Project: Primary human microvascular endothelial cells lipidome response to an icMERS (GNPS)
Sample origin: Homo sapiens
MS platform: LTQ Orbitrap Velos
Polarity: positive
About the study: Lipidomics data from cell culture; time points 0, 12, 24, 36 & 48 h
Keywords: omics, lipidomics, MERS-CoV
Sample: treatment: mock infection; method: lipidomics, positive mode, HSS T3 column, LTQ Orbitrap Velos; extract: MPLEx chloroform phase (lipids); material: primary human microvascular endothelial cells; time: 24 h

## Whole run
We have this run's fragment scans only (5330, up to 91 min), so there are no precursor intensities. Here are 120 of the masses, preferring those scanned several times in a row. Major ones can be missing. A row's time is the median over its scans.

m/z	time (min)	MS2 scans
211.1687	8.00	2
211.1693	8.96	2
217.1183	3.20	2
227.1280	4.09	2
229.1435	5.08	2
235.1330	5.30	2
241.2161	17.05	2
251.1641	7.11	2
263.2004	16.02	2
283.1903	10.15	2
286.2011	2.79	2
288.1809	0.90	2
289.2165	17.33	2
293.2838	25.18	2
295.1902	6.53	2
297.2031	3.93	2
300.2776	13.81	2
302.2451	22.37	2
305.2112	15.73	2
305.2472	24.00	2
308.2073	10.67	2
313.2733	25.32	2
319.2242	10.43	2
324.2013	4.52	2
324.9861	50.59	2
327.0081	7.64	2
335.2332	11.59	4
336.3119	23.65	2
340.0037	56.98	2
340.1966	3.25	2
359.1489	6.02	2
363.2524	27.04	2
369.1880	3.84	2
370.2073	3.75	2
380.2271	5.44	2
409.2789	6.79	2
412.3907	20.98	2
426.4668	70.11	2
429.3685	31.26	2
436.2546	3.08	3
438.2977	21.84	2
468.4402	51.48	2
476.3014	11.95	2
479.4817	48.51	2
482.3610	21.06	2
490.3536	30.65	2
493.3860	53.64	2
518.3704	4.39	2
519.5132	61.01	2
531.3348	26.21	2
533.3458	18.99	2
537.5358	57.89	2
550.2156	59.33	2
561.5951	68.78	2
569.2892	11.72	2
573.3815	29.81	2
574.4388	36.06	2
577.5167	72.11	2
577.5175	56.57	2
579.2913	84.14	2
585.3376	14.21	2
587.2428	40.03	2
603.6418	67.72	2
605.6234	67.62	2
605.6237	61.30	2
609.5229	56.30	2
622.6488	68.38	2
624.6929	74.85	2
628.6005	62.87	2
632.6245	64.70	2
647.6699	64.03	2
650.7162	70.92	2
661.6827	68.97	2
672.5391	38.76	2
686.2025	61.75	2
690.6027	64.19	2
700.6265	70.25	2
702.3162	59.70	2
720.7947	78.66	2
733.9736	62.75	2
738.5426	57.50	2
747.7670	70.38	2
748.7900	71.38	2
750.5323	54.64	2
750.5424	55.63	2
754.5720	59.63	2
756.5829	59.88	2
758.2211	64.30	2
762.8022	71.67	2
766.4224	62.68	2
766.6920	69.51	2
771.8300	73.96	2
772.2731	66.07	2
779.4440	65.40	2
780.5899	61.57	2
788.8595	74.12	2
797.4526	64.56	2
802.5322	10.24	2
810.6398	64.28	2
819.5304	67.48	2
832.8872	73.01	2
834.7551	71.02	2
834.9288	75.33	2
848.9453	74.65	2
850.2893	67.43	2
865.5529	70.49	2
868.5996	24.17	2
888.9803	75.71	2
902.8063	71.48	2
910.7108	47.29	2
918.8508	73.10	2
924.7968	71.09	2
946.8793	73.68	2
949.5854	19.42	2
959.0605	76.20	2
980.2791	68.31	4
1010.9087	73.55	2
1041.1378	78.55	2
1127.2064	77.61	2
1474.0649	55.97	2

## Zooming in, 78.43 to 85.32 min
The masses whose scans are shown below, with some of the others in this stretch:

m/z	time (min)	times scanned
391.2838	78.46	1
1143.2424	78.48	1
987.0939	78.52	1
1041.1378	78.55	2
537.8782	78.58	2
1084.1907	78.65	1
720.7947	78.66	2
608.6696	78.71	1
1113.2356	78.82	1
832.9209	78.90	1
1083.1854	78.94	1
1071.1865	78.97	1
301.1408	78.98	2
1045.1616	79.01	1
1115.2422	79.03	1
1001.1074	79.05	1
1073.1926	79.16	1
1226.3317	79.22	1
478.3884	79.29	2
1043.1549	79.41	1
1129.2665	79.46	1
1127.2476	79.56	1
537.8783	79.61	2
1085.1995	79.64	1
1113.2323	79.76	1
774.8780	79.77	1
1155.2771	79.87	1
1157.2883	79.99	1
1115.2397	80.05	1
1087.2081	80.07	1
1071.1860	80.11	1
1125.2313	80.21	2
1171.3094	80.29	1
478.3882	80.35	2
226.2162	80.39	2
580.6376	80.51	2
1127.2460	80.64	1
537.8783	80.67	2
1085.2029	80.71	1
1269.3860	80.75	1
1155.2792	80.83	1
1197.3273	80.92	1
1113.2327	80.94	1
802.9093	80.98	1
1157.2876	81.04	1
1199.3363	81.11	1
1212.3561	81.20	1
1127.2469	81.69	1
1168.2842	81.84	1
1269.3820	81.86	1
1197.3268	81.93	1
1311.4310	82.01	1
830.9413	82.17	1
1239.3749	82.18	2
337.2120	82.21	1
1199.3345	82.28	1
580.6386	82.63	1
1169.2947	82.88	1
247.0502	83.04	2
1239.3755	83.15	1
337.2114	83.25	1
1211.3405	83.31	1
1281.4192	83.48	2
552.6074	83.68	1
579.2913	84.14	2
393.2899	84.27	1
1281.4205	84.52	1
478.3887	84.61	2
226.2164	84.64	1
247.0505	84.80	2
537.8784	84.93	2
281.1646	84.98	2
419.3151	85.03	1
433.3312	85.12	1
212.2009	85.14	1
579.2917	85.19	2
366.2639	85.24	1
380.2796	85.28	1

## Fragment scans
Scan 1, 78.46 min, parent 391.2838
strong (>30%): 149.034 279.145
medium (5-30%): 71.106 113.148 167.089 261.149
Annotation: Tentative composition C24H39O4+. This scan alone may not settle the call. Much of the strong signal is not assigned to this ion.

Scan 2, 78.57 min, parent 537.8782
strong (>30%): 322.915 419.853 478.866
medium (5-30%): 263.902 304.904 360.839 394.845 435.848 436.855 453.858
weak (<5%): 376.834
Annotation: Likely inorganic or metal-containing ion. (p = 0.80)

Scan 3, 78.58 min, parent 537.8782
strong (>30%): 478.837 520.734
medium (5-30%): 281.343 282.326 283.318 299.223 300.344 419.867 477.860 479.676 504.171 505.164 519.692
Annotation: Likely inorganic or metal-containing ion. This scan alone may not settle the call. (p = 0.78)

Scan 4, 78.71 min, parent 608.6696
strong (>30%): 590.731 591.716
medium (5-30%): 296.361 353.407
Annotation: Likely inorganic or metal-containing ion. This scan alone may not settle the call. (p = 0.78)

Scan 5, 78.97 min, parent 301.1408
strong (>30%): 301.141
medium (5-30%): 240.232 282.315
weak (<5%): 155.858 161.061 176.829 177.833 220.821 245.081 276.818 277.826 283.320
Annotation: Composition C16H22NaO4+; not identified further. This scan alone may not settle the call.

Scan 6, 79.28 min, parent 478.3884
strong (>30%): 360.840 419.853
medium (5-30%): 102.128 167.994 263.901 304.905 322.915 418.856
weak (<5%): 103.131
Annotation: Composition C29H52NO4+; not identified further. This scan alone may not settle the call. Much of the strong signal is not assigned to this ion.

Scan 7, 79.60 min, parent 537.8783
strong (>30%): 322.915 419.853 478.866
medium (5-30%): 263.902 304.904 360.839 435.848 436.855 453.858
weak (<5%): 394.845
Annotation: Likely inorganic or metal-containing ion. (p = 0.80)

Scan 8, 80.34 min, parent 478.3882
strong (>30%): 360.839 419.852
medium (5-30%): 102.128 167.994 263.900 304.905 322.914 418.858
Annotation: Tentative composition C29H52NO4+. This scan alone may not settle the call. Much of the strong signal is not assigned to this ion.

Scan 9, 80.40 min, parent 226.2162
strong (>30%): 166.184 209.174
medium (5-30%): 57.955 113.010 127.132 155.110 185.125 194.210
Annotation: Tentative composition C14H28NO+. This scan alone may not settle the call. Much of the strong signal is not assigned to this ion.

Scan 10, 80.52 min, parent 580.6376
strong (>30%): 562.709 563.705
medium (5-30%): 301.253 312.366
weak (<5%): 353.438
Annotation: Likely inorganic or metal-containing ion. (p = 0.80)

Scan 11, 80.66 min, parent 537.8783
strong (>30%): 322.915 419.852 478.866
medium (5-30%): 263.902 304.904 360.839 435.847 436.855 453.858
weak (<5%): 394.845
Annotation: Likely inorganic or metal-containing ion. (p = 0.80)

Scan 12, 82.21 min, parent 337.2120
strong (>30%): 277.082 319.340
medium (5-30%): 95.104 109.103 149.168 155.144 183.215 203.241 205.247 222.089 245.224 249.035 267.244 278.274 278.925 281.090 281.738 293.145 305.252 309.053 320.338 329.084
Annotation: Tentative composition C18H29N2O4+. Much of the strong signal is not assigned to this ion.

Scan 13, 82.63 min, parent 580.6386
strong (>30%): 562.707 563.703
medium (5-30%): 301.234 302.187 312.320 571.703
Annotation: Likely inorganic or metal-containing ion. (p = 0.80)

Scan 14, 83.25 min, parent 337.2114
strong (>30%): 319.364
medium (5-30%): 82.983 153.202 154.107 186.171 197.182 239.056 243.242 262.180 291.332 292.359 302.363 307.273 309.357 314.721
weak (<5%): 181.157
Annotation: Tentative composition C18H29N2O4+. This scan alone may not settle the call. Much of the strong signal is not assigned to this ion.

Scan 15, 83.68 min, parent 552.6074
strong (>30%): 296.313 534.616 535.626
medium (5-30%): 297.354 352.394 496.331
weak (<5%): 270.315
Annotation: Likely inorganic or metal-containing ion. (p = 0.80)

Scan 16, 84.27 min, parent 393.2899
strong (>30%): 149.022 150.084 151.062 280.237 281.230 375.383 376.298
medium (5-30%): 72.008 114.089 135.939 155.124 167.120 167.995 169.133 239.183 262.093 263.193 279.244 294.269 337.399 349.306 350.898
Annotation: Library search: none. Formula: undetermined. Small ions: 151.062 C6H7N4O+, 72.008 C2H2NO2+.

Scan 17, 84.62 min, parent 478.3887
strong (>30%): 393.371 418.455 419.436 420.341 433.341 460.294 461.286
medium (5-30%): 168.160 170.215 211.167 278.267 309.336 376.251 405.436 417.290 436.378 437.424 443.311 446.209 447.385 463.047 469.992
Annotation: Tentative composition C29H52NO4+. Much of the strong signal is not assigned to this ion.

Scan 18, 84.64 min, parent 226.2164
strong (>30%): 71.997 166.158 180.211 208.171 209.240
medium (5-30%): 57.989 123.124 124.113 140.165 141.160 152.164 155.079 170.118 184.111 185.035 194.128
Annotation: Tentative composition C14H28NO+. Another ion of the same compound would help confirm this. Much of the strong signal is not assigned to this ion.

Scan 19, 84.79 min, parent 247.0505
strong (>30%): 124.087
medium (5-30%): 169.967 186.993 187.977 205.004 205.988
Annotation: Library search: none. Formula: undetermined. Neutral losses: C3H6 to 205.004, C3H9N to 187.977. Small ions: 124.087 C6H10N3+.

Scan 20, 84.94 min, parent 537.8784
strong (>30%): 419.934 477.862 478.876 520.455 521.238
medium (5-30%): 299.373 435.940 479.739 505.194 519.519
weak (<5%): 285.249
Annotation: Likely inorganic or metal-containing ion. This scan alone may not settle the call. (p = 0.78)

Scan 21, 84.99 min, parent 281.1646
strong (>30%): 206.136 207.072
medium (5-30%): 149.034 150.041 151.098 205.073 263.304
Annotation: Tentative composition C18H21N2O+. This scan alone may not settle the call. Much of the strong signal is not assigned to this ion.

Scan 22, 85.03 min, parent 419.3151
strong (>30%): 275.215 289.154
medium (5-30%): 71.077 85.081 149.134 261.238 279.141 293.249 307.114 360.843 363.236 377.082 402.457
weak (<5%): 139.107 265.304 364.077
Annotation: Tentative composition C26H43O4+. This scan alone may not settle the call. Much of the strong signal is not assigned to this ion.

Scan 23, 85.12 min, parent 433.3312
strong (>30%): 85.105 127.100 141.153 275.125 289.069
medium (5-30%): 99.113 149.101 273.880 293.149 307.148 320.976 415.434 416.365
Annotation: Tentative composition C27H45O4+. This scan alone may not settle the call. Much of the strong signal is not assigned to this ion.

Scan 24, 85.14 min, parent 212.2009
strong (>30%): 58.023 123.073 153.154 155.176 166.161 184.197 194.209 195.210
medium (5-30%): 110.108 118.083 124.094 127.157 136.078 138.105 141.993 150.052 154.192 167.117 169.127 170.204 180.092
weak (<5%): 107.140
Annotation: Tentative composition C13H26NO+. This scan alone may not settle the call. Much of the strong signal is not assigned to this ion.

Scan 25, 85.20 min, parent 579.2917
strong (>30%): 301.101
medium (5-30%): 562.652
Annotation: C32H44NaO8+; most likely C32H44O8 as [M+Na]+. No structure assigned. (p = 0.74).
Peak assignments:
- 301.101 C24H13+

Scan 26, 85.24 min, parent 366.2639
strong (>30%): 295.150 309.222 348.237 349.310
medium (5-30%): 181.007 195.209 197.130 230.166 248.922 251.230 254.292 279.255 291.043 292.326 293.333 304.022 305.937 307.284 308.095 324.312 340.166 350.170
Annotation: Tentative composition C21H36NO4+. This scan alone may not settle the call. Much of the strong signal is not assigned to this ion.

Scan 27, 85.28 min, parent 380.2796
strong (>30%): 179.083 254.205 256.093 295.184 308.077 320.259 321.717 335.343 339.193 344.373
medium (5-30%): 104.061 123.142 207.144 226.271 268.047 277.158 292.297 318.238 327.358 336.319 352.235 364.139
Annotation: Tentative composition C22H38NO4+. Much of the strong signal is not assigned to this ion.

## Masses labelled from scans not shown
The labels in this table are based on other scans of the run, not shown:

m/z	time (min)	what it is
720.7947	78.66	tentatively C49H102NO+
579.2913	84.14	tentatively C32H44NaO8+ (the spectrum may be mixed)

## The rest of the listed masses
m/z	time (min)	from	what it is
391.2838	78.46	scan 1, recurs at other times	tentatively C24H39O4+ (the spectrum may be mixed) (perhaps background, or a peak's tail)
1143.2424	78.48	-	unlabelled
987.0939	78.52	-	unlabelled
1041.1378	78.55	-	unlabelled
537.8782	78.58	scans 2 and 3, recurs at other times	probably an inorganic or metal-containing ion (perhaps background, or a peak's tail)
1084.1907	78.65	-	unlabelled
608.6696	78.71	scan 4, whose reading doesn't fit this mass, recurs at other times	unlabelled (perhaps background, or a peak's tail)
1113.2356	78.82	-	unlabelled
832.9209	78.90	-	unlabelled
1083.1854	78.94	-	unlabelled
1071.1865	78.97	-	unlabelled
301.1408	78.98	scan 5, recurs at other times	probably C16H22NaO4+ (perhaps background, or a peak's tail)
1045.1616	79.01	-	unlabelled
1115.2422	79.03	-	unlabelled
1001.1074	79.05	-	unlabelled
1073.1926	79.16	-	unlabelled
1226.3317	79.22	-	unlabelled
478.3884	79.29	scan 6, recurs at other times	probably C29H52NO4+ (the spectrum may be mixed) (perhaps background, or a peak's tail)
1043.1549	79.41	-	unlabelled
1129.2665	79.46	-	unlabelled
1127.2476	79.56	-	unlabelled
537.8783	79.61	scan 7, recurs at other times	probably an inorganic or metal-containing ion (perhaps background, or a peak's tail)
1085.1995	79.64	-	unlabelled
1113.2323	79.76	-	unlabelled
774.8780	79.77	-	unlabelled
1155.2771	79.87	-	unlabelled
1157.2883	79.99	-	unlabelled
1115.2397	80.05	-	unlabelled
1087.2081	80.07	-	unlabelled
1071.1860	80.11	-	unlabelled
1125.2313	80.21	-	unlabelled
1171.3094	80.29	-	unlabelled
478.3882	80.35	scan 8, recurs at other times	tentatively C29H52NO4+ (the spectrum may be mixed) (perhaps background, or a peak's tail)
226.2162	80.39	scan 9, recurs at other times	tentatively C14H28NO+ (the spectrum may be mixed) (perhaps background, or a peak's tail)
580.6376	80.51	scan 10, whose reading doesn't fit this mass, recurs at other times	unlabelled (perhaps background, or a peak's tail)
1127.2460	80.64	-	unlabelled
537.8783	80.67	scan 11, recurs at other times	probably an inorganic or metal-containing ion (perhaps background, or a peak's tail)
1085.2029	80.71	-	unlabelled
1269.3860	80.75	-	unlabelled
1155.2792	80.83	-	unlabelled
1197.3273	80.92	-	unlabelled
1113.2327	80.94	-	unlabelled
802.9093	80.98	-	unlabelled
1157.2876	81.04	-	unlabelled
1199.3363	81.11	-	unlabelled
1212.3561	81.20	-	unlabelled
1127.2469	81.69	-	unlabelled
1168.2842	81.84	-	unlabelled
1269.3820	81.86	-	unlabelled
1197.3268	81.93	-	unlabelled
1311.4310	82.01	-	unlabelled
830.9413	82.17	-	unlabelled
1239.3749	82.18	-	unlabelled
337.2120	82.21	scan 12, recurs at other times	tentatively C18H29N2O4+ (the spectrum may be mixed) (perhaps background, or a peak's tail)
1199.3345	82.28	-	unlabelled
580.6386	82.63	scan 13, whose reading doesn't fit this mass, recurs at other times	unlabelled (perhaps background, or a peak's tail)
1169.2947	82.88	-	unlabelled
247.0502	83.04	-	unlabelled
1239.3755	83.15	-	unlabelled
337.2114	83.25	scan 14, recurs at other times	tentatively C18H29N2O4+ (the spectrum may be mixed) (perhaps background, or a peak's tail)
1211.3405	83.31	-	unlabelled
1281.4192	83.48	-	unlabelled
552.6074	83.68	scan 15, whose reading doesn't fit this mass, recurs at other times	unlabelled (perhaps background, or a peak's tail)
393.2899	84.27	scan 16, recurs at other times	unlabelled (perhaps background, or a peak's tail)
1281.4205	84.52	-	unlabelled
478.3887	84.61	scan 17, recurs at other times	tentatively C29H52NO4+ (the spectrum may be mixed) (perhaps background, or a peak's tail)
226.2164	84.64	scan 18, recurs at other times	tentatively C14H28NO+ (the spectrum may be mixed) (perhaps background, or a peak's tail)
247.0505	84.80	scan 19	unlabelled
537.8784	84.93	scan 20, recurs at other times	probably an inorganic or metal-containing ion (perhaps background, or a peak's tail)
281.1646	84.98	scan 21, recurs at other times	tentatively C18H21N2O+ (the spectrum may be mixed) (perhaps background, or a peak's tail)
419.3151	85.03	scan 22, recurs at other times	tentatively C26H43O4+ (the spectrum may be mixed) (perhaps background, or a peak's tail)
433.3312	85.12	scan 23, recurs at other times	tentatively C27H45O4+ (the spectrum may be mixed) (perhaps background, or a peak's tail)
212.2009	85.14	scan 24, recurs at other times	tentatively C13H26NO+ (the spectrum may be mixed) (perhaps background, or a peak's tail)
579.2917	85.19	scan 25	probably C32H44O8 [M+Na]+
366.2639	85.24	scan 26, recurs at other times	tentatively C21H36NO4+ (the spectrum may be mixed) (perhaps background, or a peak's tail)
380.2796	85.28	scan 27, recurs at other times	tentatively C22H38NO4+ (the spectrum may be mixed) (perhaps background, or a peak's tail)